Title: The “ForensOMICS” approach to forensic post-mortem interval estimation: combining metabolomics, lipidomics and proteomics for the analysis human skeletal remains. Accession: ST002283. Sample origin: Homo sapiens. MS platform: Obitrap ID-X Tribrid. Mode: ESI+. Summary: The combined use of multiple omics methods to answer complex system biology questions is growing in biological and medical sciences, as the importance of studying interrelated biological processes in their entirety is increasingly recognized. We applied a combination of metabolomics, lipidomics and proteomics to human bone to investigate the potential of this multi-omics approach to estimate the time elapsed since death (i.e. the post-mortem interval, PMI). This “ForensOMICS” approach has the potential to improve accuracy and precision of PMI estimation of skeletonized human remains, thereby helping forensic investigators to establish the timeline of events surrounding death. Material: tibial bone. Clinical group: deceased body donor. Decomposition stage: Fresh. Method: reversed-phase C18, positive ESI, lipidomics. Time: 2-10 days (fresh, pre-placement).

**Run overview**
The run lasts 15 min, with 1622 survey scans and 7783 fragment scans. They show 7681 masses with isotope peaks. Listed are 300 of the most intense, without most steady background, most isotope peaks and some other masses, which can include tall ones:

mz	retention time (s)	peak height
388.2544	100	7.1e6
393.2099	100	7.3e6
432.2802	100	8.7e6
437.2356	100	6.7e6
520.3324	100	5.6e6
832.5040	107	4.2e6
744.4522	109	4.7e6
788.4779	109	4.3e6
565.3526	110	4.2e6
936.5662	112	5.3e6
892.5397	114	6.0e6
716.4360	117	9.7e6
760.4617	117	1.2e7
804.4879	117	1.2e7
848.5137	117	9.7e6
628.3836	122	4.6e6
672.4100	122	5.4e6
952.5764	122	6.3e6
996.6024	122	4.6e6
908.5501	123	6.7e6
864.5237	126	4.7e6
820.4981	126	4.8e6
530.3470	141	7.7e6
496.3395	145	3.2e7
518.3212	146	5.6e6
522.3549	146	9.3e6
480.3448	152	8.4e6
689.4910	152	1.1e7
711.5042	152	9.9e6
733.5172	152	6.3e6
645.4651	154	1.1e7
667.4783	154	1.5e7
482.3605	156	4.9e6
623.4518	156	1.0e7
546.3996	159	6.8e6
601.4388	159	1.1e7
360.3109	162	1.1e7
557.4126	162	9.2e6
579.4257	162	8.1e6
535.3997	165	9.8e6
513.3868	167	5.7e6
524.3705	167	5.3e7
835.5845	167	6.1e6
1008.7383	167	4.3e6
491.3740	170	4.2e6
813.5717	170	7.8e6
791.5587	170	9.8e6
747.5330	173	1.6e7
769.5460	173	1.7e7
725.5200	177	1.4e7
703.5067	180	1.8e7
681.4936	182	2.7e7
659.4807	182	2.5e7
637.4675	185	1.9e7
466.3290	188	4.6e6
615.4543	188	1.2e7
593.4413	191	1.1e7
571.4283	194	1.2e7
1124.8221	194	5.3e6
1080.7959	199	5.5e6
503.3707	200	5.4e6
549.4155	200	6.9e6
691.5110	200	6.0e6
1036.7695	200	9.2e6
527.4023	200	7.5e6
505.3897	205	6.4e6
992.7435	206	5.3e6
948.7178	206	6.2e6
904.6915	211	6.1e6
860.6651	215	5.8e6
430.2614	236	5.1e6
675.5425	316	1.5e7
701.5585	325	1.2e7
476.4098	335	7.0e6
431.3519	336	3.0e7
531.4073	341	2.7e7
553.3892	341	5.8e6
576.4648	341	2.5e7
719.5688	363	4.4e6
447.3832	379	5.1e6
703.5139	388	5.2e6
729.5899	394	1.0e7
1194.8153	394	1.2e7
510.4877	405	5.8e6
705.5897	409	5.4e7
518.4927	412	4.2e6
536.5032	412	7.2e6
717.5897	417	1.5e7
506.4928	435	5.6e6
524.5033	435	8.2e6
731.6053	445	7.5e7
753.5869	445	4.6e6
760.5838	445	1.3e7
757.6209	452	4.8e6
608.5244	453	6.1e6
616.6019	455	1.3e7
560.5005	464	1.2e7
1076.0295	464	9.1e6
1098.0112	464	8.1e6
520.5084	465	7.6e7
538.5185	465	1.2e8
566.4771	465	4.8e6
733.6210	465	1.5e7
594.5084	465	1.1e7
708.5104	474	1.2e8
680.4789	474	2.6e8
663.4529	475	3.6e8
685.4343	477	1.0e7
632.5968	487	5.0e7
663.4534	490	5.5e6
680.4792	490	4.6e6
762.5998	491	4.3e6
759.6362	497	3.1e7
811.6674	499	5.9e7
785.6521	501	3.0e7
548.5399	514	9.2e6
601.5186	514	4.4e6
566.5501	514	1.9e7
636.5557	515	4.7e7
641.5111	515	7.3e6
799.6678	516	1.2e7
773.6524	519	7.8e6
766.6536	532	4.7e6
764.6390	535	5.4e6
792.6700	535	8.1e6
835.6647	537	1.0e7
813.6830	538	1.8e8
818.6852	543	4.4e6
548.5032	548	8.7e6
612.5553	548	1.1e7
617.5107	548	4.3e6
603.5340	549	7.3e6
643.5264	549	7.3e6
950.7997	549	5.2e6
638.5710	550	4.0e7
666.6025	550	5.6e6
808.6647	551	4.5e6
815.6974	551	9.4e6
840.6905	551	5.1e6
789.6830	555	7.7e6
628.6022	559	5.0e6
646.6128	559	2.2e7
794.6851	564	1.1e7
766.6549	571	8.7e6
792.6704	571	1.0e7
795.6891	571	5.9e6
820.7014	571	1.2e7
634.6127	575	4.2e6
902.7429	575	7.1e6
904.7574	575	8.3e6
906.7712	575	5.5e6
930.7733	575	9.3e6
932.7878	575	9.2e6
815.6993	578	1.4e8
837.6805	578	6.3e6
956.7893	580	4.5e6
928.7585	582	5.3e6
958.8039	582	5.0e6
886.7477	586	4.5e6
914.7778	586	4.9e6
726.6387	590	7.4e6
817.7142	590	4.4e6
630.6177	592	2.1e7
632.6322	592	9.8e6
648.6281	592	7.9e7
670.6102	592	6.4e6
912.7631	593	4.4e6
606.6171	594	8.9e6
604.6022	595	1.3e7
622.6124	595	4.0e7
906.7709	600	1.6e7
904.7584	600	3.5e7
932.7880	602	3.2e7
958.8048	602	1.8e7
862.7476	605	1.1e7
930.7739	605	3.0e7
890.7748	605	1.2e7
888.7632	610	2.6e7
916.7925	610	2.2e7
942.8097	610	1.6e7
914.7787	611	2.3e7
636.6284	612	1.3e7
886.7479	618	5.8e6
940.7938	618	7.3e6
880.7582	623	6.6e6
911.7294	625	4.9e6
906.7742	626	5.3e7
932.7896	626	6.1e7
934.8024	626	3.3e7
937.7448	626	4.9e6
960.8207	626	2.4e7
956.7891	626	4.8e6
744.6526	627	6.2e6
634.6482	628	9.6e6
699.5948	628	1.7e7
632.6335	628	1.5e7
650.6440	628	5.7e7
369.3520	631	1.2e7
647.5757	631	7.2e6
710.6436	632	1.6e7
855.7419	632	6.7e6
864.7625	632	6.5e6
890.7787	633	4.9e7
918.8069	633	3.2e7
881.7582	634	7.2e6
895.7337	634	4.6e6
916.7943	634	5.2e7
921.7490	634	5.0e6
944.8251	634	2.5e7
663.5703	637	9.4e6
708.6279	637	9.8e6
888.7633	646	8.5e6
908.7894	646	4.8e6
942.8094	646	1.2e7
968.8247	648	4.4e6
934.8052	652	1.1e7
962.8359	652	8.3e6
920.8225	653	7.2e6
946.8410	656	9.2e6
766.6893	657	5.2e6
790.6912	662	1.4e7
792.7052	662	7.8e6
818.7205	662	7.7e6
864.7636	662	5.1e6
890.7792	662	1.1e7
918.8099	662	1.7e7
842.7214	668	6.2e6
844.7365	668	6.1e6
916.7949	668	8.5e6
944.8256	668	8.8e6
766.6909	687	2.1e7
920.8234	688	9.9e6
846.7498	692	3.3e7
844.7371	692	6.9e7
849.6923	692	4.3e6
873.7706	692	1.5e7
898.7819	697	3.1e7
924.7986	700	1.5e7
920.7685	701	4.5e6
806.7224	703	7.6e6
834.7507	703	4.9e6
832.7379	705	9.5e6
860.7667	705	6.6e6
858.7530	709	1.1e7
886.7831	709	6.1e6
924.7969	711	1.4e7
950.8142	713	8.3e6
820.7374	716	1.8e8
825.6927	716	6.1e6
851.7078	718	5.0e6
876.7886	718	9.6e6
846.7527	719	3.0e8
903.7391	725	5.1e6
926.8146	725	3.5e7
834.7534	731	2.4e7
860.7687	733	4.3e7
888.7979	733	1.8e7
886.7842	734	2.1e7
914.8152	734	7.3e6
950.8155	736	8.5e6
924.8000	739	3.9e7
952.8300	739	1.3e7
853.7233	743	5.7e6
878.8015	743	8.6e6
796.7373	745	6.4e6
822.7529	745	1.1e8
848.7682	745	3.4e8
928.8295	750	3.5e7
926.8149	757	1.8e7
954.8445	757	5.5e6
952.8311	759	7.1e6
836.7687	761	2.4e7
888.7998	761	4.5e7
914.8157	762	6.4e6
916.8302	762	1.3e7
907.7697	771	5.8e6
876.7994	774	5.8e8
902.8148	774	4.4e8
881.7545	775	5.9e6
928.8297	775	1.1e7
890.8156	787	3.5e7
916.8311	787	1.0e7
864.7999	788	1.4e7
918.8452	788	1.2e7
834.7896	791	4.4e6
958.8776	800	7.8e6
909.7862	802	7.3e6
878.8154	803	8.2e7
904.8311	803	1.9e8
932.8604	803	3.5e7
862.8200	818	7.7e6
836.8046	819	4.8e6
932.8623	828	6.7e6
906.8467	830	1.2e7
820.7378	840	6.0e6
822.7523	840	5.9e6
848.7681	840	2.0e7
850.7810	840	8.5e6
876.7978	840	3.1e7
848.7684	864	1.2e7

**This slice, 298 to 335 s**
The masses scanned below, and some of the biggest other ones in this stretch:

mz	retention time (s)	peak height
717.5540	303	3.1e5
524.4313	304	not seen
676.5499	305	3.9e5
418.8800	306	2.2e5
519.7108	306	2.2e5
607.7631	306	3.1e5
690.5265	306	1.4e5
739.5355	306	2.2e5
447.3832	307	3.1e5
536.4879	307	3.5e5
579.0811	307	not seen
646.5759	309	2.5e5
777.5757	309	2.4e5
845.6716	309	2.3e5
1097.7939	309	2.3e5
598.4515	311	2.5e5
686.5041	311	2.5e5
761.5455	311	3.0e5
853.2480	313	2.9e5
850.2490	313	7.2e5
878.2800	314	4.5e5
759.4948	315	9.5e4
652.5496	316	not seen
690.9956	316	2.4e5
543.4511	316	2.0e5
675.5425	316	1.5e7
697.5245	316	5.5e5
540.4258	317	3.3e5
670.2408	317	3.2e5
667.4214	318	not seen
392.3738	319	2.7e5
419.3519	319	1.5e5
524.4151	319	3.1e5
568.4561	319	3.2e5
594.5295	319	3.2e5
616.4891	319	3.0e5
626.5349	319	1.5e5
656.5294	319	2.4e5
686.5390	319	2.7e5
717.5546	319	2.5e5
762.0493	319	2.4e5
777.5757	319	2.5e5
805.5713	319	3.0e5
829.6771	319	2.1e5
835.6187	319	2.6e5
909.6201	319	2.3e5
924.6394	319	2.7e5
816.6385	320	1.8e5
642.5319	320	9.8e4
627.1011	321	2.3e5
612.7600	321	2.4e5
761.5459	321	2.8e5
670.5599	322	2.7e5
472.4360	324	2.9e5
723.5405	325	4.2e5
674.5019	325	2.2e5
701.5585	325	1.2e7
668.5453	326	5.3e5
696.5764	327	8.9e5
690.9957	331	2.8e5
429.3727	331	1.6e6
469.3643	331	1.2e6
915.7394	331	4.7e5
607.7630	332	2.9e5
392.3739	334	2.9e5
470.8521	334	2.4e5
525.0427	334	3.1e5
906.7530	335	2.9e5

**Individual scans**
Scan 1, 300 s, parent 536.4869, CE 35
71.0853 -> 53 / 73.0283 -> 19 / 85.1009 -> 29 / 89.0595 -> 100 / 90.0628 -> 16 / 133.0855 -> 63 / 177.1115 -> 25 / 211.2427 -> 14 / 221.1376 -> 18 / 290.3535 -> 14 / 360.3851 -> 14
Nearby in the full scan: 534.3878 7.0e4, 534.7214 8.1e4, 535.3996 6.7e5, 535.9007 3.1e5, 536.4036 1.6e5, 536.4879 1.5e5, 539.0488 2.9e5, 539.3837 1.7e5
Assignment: C30H66NO6+; most likely C30H62O6 as [M+NH4]+. No structure assigned. Estimated probability 0.91. Class: Organooxygen compounds.
Ranked candidates for C30H62O6 [M+NH4]+: 17% CCCCCCCCCCCCCCCCCCCCOCCOCCOCCOCCOCCO (in silico); 83% other
Peak formulas, by exact mass: m/z 71.0853 C5H11+; m/z 73.0283 C3H5O2+; m/z 85.1009 C6H13+

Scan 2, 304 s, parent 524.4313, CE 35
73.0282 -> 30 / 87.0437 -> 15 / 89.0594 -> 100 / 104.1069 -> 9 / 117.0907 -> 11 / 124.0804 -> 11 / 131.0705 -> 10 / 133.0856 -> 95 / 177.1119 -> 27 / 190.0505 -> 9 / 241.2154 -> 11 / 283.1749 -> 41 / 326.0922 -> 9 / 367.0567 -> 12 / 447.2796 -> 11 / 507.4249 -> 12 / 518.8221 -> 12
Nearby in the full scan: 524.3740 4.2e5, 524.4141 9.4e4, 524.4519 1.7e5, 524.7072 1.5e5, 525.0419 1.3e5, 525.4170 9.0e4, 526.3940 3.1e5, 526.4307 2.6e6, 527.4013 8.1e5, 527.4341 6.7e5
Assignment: Fragments with one fitting formula: 131.0705 C6H11O3+, 117.0907 C6H13O2+, 104.1069 C5H14NO+, 89.0594 C4H9O2+, 87.0437 C4H7O2+, 73.0282 C3H5O2+. Often a marker: 89.0594 (polyethylene glycol unit); isomers are possible. Formula: undetermined. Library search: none.

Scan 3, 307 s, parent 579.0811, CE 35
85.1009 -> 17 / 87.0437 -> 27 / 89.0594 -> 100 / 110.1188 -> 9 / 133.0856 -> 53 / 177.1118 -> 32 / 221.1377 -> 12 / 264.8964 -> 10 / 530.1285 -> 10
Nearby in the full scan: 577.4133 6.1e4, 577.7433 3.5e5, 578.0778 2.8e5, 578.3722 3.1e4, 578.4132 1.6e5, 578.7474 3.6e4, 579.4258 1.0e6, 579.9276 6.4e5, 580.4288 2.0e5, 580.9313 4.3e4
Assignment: Ranked ion formulas (unconfirmed): C21H23O19+ 0.79. If right, neutral C21H22O19, [M+H]+. If C21H23O19+: assigned product ions: 89.0594 C4H9O2+, 87.0437 C4H7O2+, 85.1009 C6H13+. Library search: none.

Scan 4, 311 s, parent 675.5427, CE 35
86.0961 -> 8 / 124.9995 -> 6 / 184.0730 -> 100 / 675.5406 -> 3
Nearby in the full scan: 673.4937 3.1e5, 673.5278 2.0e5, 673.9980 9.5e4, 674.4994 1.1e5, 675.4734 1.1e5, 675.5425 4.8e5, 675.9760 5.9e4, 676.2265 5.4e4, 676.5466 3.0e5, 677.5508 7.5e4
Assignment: Level 3: SM 32:1;O2 | C37H75N2O6P | [M+H]+.
Peak formulas, by exact mass: m/z 86.0961 C5H12N+; m/z 124.9995 C2H6O4P+; m/z 184.0730 C5H15NO4P+; m/z 675.5406 C37H76N2O6P+ precursor

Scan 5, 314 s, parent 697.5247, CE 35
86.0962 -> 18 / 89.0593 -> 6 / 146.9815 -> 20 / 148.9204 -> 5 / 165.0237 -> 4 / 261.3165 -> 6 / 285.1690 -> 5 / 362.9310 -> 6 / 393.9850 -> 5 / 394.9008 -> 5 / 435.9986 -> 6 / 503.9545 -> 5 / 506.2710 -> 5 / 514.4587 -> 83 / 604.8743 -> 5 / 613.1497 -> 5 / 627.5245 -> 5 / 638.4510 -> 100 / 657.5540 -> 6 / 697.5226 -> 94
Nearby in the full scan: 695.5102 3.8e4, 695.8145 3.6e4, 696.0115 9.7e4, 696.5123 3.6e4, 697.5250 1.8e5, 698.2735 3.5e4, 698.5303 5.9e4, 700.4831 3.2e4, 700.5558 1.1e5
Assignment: Elutes with scan 4, and together they fit one molecule, C37H75N2O6P, as [M+H]+ there and [M+Na]+ here. Lipid SM 32:1;O2 (C37H75N2O6P, [M+Na]+); chains and positions are not fixed. Estimated probability 0.92.
Peak formulas, by exact mass: m/z 86.0962 C5H12N+; m/z 146.9815 C2H5NaO4P+; m/z 638.4510 C34H66NNaO6P+ (C3H9N lost); m/z 697.5226 C37H75N2NaO6P+ precursor

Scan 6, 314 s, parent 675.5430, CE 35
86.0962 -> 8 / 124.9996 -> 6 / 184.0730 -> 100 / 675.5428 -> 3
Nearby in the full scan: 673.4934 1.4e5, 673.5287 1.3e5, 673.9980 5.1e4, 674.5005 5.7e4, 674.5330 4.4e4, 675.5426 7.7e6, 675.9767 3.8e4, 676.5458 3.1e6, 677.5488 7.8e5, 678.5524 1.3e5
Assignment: C37H76N2O6P+; most likely C37H75N2O6P as [M+H]+. No structure assigned. Estimated probability 0.96.
Peak formulas, by exact mass: m/z 86.0962 C5H12N+; m/z 124.9996 C2H6O4P+; m/z 184.0730 C5H15NO4P+; m/z 675.5428 C37H76N2O6P+ precursor

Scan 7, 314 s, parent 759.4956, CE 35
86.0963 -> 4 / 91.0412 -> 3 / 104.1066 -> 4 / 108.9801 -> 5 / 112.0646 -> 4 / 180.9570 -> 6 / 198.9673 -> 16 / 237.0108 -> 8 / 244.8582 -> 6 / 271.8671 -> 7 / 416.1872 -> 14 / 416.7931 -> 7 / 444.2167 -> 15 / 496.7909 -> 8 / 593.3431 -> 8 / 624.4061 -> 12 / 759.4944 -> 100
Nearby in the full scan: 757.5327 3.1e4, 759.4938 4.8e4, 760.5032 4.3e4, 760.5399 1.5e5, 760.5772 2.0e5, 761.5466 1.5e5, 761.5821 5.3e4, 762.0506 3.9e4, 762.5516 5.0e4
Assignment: Fragments with one fitting formula: 104.1066 C5H14NO+, 86.0963 C5H12N+. Often a marker: 104.1066 (choline), 86.0963 (leucine or isoleucine immonium); isomers are possible. Formula: undetermined. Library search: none.

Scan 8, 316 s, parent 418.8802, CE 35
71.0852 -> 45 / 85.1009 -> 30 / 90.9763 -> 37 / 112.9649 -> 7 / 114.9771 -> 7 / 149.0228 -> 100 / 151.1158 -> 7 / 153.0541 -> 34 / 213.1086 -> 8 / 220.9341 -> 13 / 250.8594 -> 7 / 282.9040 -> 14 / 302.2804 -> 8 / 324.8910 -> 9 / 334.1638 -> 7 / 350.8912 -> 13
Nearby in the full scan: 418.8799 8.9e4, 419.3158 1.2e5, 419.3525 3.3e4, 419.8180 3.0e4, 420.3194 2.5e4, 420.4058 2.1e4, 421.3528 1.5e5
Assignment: Fragments with one fitting formula: 153.0541 C8H9O3+, 85.1009 C6H13+, 71.0852 C5H11+. Formula: undetermined. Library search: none. The spectrum may be mixed.

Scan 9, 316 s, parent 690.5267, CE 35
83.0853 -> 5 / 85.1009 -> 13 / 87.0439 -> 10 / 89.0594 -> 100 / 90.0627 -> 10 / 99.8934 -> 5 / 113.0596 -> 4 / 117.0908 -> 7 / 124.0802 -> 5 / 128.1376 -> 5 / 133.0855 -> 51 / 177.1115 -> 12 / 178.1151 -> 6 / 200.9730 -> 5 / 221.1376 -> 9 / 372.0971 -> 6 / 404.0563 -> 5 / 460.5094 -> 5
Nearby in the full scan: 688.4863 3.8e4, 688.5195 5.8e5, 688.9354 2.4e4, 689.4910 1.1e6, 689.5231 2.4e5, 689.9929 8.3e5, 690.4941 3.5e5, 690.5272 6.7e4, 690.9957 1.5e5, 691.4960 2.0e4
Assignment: Composition C39H73NNaO7+; not identified further. This ion alone may not settle the call. Estimated probability 0.91.
Peak formulas, by exact mass: m/z 83.0853 C6H11+; m/z 85.1009 C6H13+; m/z 87.0439 C4H7O2+; m/z 113.0596 C6H9O2+; m/z 117.0908 C6H13O2+

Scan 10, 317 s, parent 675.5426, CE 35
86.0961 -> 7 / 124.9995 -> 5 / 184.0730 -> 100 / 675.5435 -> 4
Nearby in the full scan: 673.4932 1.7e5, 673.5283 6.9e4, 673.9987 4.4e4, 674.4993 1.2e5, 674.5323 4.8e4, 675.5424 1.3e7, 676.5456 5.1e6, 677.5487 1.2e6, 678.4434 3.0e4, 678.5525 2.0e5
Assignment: C37H76N2O6P+; most likely C37H75N2O6P as [M+H]+. No structure assigned. Estimated probability 0.96.
Peak formulas, by exact mass: m/z 86.0961 C5H12N+; m/z 124.9995 C2H6O4P+; m/z 184.0730 C5H15NO4P+; m/z 675.5435 C37H76N2O6P+ precursor

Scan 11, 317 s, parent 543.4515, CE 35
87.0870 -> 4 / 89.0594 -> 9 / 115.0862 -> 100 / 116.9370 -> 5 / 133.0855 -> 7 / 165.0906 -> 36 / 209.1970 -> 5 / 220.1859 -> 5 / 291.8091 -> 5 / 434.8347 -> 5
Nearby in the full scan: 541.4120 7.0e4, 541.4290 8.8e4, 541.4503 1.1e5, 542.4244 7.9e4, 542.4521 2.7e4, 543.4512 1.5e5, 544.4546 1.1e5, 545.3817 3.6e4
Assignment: Ranked ion formulas (unconfirmed): C34H59N2O3+ 0.77. If right, neutral C34H58N2O3, [M+H]+. If C34H59N2O3+: fragments: 165.0906 C10H13O2+, 115.0862 C5H11N2O+. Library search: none.

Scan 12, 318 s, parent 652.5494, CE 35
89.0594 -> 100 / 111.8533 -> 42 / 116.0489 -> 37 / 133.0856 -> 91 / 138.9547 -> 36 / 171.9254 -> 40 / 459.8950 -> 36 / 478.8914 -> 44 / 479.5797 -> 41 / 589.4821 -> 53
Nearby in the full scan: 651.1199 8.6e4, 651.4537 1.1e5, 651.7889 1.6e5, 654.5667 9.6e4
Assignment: Composition C39H74NO6+; not identified further. Estimated probability 0.91.
Peak formulas, by exact mass: m/z 589.4821 C37H65O5+

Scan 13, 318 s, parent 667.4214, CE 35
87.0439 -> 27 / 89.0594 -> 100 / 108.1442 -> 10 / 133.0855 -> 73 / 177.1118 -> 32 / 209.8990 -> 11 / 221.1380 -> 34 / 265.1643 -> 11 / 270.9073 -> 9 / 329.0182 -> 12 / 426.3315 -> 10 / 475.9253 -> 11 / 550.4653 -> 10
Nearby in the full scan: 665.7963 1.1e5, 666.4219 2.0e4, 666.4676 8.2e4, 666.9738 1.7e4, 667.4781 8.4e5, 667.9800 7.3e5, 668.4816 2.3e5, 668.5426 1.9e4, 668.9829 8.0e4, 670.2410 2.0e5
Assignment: Fragments with one fitting formula: 89.0594 C4H9O2+, 87.0439 C4H7O2+. Often a marker: 89.0594 (polyethylene glycol unit); isomers are possible. Formula: undetermined. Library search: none.

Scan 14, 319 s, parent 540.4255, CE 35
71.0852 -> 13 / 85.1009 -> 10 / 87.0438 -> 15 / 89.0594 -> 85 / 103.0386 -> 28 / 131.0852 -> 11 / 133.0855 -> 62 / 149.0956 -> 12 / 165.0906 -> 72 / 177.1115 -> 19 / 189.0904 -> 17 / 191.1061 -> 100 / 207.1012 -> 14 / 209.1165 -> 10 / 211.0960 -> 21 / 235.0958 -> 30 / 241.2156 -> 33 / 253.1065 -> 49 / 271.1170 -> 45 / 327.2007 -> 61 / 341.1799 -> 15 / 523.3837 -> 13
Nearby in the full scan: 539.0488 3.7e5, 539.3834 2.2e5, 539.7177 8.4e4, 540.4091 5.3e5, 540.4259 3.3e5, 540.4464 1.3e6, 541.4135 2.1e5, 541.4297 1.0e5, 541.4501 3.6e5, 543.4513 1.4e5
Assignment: Ion formula probably C31H58NO6+. This spectrum alone may not be enough to confirm it. Estimated probability 0.70. The spectrum may be mixed.
Peak formulas, by exact mass: m/z 71.0852 C5H11+; m/z 85.1009 C6H13+; m/z 87.0438 C4H7O2+; m/z 103.0386 C4H7O3+; m/z 131.0852 C10H11+; m/z 149.0956 C10H13O+; m/z 165.0906 C10H13O2+; m/z 189.0904 C12H13O2+; m/z 191.1061 C12H15O2+; m/z 207.1012 C12H15O3+; m/z 209.1165 C12H17O3+; m/z 211.0960 C11H15O4+; m/z 235.0958 C13H15O4+; m/z 241.2156 C15H29O2+; m/z 253.1065 C13H17O5+; m/z 271.1170 C13H19O6+

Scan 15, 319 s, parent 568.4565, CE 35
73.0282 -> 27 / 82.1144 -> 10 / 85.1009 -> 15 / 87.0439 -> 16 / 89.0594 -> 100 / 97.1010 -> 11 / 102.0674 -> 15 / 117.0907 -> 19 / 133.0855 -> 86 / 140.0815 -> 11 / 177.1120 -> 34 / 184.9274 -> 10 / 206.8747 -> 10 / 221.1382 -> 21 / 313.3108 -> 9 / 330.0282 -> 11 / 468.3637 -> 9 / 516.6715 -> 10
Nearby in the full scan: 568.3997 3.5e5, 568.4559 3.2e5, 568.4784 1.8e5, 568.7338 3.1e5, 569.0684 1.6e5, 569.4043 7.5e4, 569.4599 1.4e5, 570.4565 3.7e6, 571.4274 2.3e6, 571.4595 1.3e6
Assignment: Ion formula probably C33H62NO6+. This spectrum alone may not be enough to confirm it. Estimated probability 0.71. The spectrum may be mixed.
Peak formulas, by exact mass: m/z 73.0282 C3H5O2+; m/z 85.1009 C6H13+; m/z 87.0439 C4H7O2+; m/z 97.1010 C7H13+; m/z 117.0907 C6H13O2+

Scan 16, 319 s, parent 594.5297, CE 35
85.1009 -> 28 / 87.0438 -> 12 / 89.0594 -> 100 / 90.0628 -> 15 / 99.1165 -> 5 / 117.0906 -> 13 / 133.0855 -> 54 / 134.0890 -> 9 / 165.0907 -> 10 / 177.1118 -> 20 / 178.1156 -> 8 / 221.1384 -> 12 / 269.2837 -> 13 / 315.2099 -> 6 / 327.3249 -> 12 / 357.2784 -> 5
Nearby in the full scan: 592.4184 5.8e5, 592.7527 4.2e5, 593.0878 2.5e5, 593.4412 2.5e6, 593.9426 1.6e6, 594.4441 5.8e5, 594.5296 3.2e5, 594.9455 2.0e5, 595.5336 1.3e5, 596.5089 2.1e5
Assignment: C33H72NO7+; most likely C33H68O7 as [M+NH4]+. No structure assigned. Estimated probability 0.88. The spectrum may be mixed.
Ranked candidates for C33H68O7 [M+NH4]+: 20% CCCCCCCCCCCCCCCCCCCCCOCCOCCOCCOCCOCCOCCO (in silico); 80% other
Peak formulas, by exact mass: m/z 85.1009 C6H13+; m/z 87.0438 C4H7O2+; m/z 99.1165 C7H15+; m/z 117.0906 C6H13O2+; m/z 165.0907 C10H13O2+; m/z 269.2837 C18H37O+

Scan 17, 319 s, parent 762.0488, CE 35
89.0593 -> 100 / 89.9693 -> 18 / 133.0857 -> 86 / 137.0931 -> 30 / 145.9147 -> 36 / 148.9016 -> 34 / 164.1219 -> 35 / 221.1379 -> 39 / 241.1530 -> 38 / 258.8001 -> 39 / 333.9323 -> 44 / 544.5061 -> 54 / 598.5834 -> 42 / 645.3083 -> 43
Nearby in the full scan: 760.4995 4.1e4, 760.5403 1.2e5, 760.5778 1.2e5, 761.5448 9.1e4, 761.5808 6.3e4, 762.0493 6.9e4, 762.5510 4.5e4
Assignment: Fragments with one fitting formula: 89.0593 C4H9O2+. Often a marker: 89.0593 (polyethylene glycol unit); isomers are possible. Formula: undetermined. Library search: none. The spectrum may be mixed.

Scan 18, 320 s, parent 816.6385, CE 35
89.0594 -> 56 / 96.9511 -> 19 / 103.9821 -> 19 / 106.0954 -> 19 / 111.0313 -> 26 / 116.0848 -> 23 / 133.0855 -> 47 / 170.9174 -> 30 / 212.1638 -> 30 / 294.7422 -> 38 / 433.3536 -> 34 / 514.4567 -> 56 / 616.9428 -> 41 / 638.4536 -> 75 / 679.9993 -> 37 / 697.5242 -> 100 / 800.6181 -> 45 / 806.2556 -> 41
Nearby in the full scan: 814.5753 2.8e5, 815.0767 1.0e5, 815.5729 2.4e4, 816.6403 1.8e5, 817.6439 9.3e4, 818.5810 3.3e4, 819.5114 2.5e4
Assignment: Ion formula probably C42H90NO13+. This scan alone may not settle the call. Much of the strong signal is not assigned to this ion.

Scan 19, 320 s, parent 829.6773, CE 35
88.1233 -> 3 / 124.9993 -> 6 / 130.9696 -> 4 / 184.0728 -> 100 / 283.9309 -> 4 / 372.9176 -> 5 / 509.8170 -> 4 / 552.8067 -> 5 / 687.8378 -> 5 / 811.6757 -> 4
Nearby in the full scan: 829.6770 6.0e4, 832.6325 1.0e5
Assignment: Probably SM 42:2;O3, C47H93N2O7P, as [M+H]+. This scan alone may not settle the call. Estimated probability 0.75.
Peak formulas, by exact mass: m/z 124.9993 C2H6O4P+; m/z 184.0728 C5H15NO4P+

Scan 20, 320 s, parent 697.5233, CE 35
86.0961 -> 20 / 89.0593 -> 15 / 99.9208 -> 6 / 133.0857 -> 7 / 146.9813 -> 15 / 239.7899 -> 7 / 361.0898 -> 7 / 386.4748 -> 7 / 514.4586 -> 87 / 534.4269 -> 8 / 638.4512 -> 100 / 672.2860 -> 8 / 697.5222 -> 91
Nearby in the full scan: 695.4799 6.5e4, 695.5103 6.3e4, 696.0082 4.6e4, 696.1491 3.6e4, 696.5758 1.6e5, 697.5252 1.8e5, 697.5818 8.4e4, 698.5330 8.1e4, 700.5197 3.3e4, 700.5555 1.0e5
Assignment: Appears at about the same time as scan 4, and the two masses fit one molecule, C37H75N2O6P, as [M+H]+ there and [M+Na]+ here. Lipid SM 32:1;O2 (C37H75N2O6P, [M+Na]+); chains and positions are not fixed. Estimated probability 0.93.
Peak formulas, by exact mass: m/z 86.0961 C5H12N+; m/z 146.9813 C2H5NaO4P+; m/z 638.4512 C34H66NNaO6P+ (C3H9N lost); m/z 697.5222 C37H75N2NaO6P+ precursor

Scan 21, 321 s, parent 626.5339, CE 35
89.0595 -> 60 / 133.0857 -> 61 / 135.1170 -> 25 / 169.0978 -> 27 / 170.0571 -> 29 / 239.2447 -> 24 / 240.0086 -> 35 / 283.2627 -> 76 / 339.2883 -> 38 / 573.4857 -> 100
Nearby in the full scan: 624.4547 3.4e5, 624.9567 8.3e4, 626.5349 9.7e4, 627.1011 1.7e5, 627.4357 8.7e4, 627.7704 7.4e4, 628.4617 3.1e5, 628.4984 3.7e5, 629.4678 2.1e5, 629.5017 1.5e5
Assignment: C37H72NO6+; most likely C37H68O6 as [M+NH4]+. No structure assigned. This scan alone may not settle the call. Estimated probability 0.90. The spectrum may be mixed.
Peak formulas, by exact mass: m/z 135.1170 C10H15+; m/z 170.0571 C8H10O4+•; m/z 283.2627 C18H35O2+; m/z 339.2883 C21H39O3+; m/z 573.4857 C37H65O4+ (2 H2O + NH3 lost)

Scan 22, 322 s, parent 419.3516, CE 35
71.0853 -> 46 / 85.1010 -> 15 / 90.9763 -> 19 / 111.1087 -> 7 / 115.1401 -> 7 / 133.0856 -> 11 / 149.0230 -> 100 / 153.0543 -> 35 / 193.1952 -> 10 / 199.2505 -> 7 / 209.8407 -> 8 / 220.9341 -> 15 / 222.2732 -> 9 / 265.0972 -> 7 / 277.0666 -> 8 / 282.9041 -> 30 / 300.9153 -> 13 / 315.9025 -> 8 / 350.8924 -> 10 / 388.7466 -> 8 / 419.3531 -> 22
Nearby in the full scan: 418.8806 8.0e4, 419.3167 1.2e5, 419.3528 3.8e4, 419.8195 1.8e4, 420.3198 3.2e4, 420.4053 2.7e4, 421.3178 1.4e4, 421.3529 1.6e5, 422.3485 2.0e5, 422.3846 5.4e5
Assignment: Ion formula probably C27H47O3+. This scan alone may not settle the call. The spectrum may be mixed.

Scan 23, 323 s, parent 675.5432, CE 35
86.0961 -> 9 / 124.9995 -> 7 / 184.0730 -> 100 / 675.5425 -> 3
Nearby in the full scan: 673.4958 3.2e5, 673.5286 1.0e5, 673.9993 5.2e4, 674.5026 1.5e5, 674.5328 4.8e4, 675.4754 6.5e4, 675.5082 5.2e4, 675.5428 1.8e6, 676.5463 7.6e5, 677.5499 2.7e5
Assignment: C37H76N2O6P+; most likely C37H75N2O6P as [M+H]+. No structure assigned. Estimated probability 0.96.
Peak formulas, by exact mass: m/z 86.0961 C5H12N+; m/z 124.9995 C2H6O4P+; m/z 184.0730 C5H15NO4P+; m/z 675.5425 C37H76N2O6P+ precursor

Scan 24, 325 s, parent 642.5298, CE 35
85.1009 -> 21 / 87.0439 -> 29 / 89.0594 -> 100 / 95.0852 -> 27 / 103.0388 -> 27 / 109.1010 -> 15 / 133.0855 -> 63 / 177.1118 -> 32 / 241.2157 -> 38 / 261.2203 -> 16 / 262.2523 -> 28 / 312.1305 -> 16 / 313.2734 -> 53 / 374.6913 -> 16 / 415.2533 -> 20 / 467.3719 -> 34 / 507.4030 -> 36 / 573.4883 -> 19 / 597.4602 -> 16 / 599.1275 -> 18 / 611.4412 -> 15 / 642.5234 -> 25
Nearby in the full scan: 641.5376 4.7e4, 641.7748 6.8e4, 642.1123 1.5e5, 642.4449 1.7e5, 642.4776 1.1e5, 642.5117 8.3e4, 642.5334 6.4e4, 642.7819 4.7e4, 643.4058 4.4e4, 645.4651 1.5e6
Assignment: Ion formula probably C37H72NO7+. This scan alone may not settle the call. Estimated probability 0.75. The spectrum may be mixed.
Peak formulas, by exact mass: m/z 85.1009 C6H13+; m/z 87.0439 C4H7O2+; m/z 95.0852 C7H11+; m/z 103.0388 C4H7O3+; m/z 109.1010 C8H13+; m/z 241.2157 C15H29O2+; m/z 261.2203 C18H29O+; m/z 262.2523 C18H32N+; m/z 313.2734 C19H37O3+; m/z 467.3719 C28H51O5+; m/z 642.5234 C37H72NO7+ precursor

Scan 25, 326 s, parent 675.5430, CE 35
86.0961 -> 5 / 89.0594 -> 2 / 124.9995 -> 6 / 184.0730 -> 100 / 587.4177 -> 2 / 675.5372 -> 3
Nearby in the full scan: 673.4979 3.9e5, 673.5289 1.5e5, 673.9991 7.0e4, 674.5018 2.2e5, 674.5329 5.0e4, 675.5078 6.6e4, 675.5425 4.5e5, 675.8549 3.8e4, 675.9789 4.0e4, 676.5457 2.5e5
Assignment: Fragments are those of a sphingomyelin. Mass fits SM 32:1;O2, C37H75N2O6P, as [M+H]+.
Peak formulas, by exact mass: m/z 86.0961 C5H12N+; m/z 124.9995 C2H6O4P+; m/z 184.0730 C5H15NO4P+; m/z 675.5372 C37H76N2O6P+ precursor

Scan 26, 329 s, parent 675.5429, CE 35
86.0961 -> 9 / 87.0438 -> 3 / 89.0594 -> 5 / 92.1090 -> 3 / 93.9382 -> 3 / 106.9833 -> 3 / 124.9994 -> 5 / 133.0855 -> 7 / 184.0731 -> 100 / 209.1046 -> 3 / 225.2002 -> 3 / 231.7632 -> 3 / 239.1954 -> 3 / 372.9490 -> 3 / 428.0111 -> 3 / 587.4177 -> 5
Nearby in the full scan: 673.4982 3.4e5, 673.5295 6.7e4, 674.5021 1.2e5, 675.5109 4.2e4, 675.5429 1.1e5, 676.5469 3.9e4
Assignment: Fragments are those of a sphingomyelin. Mass fits SM 32:1;O2, C37H75N2O6P, as [M+H]+.
Peak formulas, by exact mass: m/z 86.0961 C5H12N+; m/z 124.9994 C2H6O4P+; m/z 184.0731 C5H15NO4P+

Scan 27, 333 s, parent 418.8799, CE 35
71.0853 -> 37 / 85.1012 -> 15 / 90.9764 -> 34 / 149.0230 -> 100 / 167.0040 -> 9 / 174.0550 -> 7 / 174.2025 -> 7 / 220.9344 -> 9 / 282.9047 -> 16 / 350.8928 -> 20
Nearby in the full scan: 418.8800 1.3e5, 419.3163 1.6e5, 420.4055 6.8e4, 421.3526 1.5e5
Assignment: Fragments with one fitting formula: 85.1012 C6H13+, 71.0853 C5H11+. Formula: undetermined. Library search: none. The spectrum may be mixed.

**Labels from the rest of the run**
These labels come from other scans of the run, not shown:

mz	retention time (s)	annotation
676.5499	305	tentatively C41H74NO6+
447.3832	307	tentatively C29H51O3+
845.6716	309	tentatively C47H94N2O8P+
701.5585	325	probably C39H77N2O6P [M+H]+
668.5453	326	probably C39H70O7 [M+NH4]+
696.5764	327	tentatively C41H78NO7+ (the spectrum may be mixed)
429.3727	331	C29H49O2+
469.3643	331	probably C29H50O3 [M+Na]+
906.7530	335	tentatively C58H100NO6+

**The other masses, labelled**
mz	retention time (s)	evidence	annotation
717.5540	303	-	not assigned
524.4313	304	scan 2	not assigned
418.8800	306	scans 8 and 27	not assigned
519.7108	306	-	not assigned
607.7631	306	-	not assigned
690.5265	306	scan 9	probably C39H73NNaO7+
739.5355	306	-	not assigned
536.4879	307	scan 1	probably C30H62O6 [M+NH4]+
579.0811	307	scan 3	not assigned
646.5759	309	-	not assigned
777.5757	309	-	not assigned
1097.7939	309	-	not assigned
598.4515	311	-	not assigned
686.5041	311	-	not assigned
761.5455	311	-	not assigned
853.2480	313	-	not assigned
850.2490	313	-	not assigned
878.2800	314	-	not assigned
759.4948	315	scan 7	not assigned
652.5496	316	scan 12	C39H74NO6+ (not in the survey scan, so doubtful)
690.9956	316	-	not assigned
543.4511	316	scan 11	not assigned
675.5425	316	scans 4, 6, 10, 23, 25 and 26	SM 32:1;O2, C37H75N2O6P [M+H]+
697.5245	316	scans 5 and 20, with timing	probably [M+Na]+ of the molecule that gives 675.5425 (SM 32:1;O2)
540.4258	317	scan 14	tentatively C31H58NO6+ (the spectrum may be mixed)
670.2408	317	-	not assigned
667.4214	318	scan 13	not assigned
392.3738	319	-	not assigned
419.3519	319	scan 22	tentatively C27H47O3+ (the spectrum may be mixed)
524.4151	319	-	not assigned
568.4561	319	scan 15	tentatively C33H62NO6+ (the spectrum may be mixed)
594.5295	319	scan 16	probably C33H68O7 [M+NH4]+ (the spectrum may be mixed)
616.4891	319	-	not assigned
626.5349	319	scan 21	probably C37H68O6 [M+NH4]+ (the spectrum may be mixed)
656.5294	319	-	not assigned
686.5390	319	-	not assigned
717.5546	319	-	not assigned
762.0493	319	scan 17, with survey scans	probably an isotope peak of 761.5459
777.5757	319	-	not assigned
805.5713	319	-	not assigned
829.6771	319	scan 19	likely SM 42:2;O3, C47H93N2O7P [M+H]+
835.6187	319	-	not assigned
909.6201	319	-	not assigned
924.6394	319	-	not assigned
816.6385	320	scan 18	tentatively C42H90NO13+ (the spectrum may be mixed)
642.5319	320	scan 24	tentatively C37H72NO7+ (the spectrum may be mixed)
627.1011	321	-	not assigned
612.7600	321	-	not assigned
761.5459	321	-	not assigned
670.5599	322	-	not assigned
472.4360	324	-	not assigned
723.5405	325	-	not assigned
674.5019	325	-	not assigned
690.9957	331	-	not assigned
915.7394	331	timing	probably [2M+Na]+ of the molecule that gives 469.3643 (C29H50O3)
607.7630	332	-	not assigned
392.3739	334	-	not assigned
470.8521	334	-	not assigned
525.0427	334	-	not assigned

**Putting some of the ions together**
- At 316 s, 2 masses probably come from one molecule, SM 32:1;O2 (C37H75N2O6P): 675.5425 [M+H]+ and 697.5245 [M+Na]+.
- At 331 s, 2 masses probably come from one molecule, C29H50O3: 469.3643 [M+Na]+ and 915.7394 [2M+Na]+.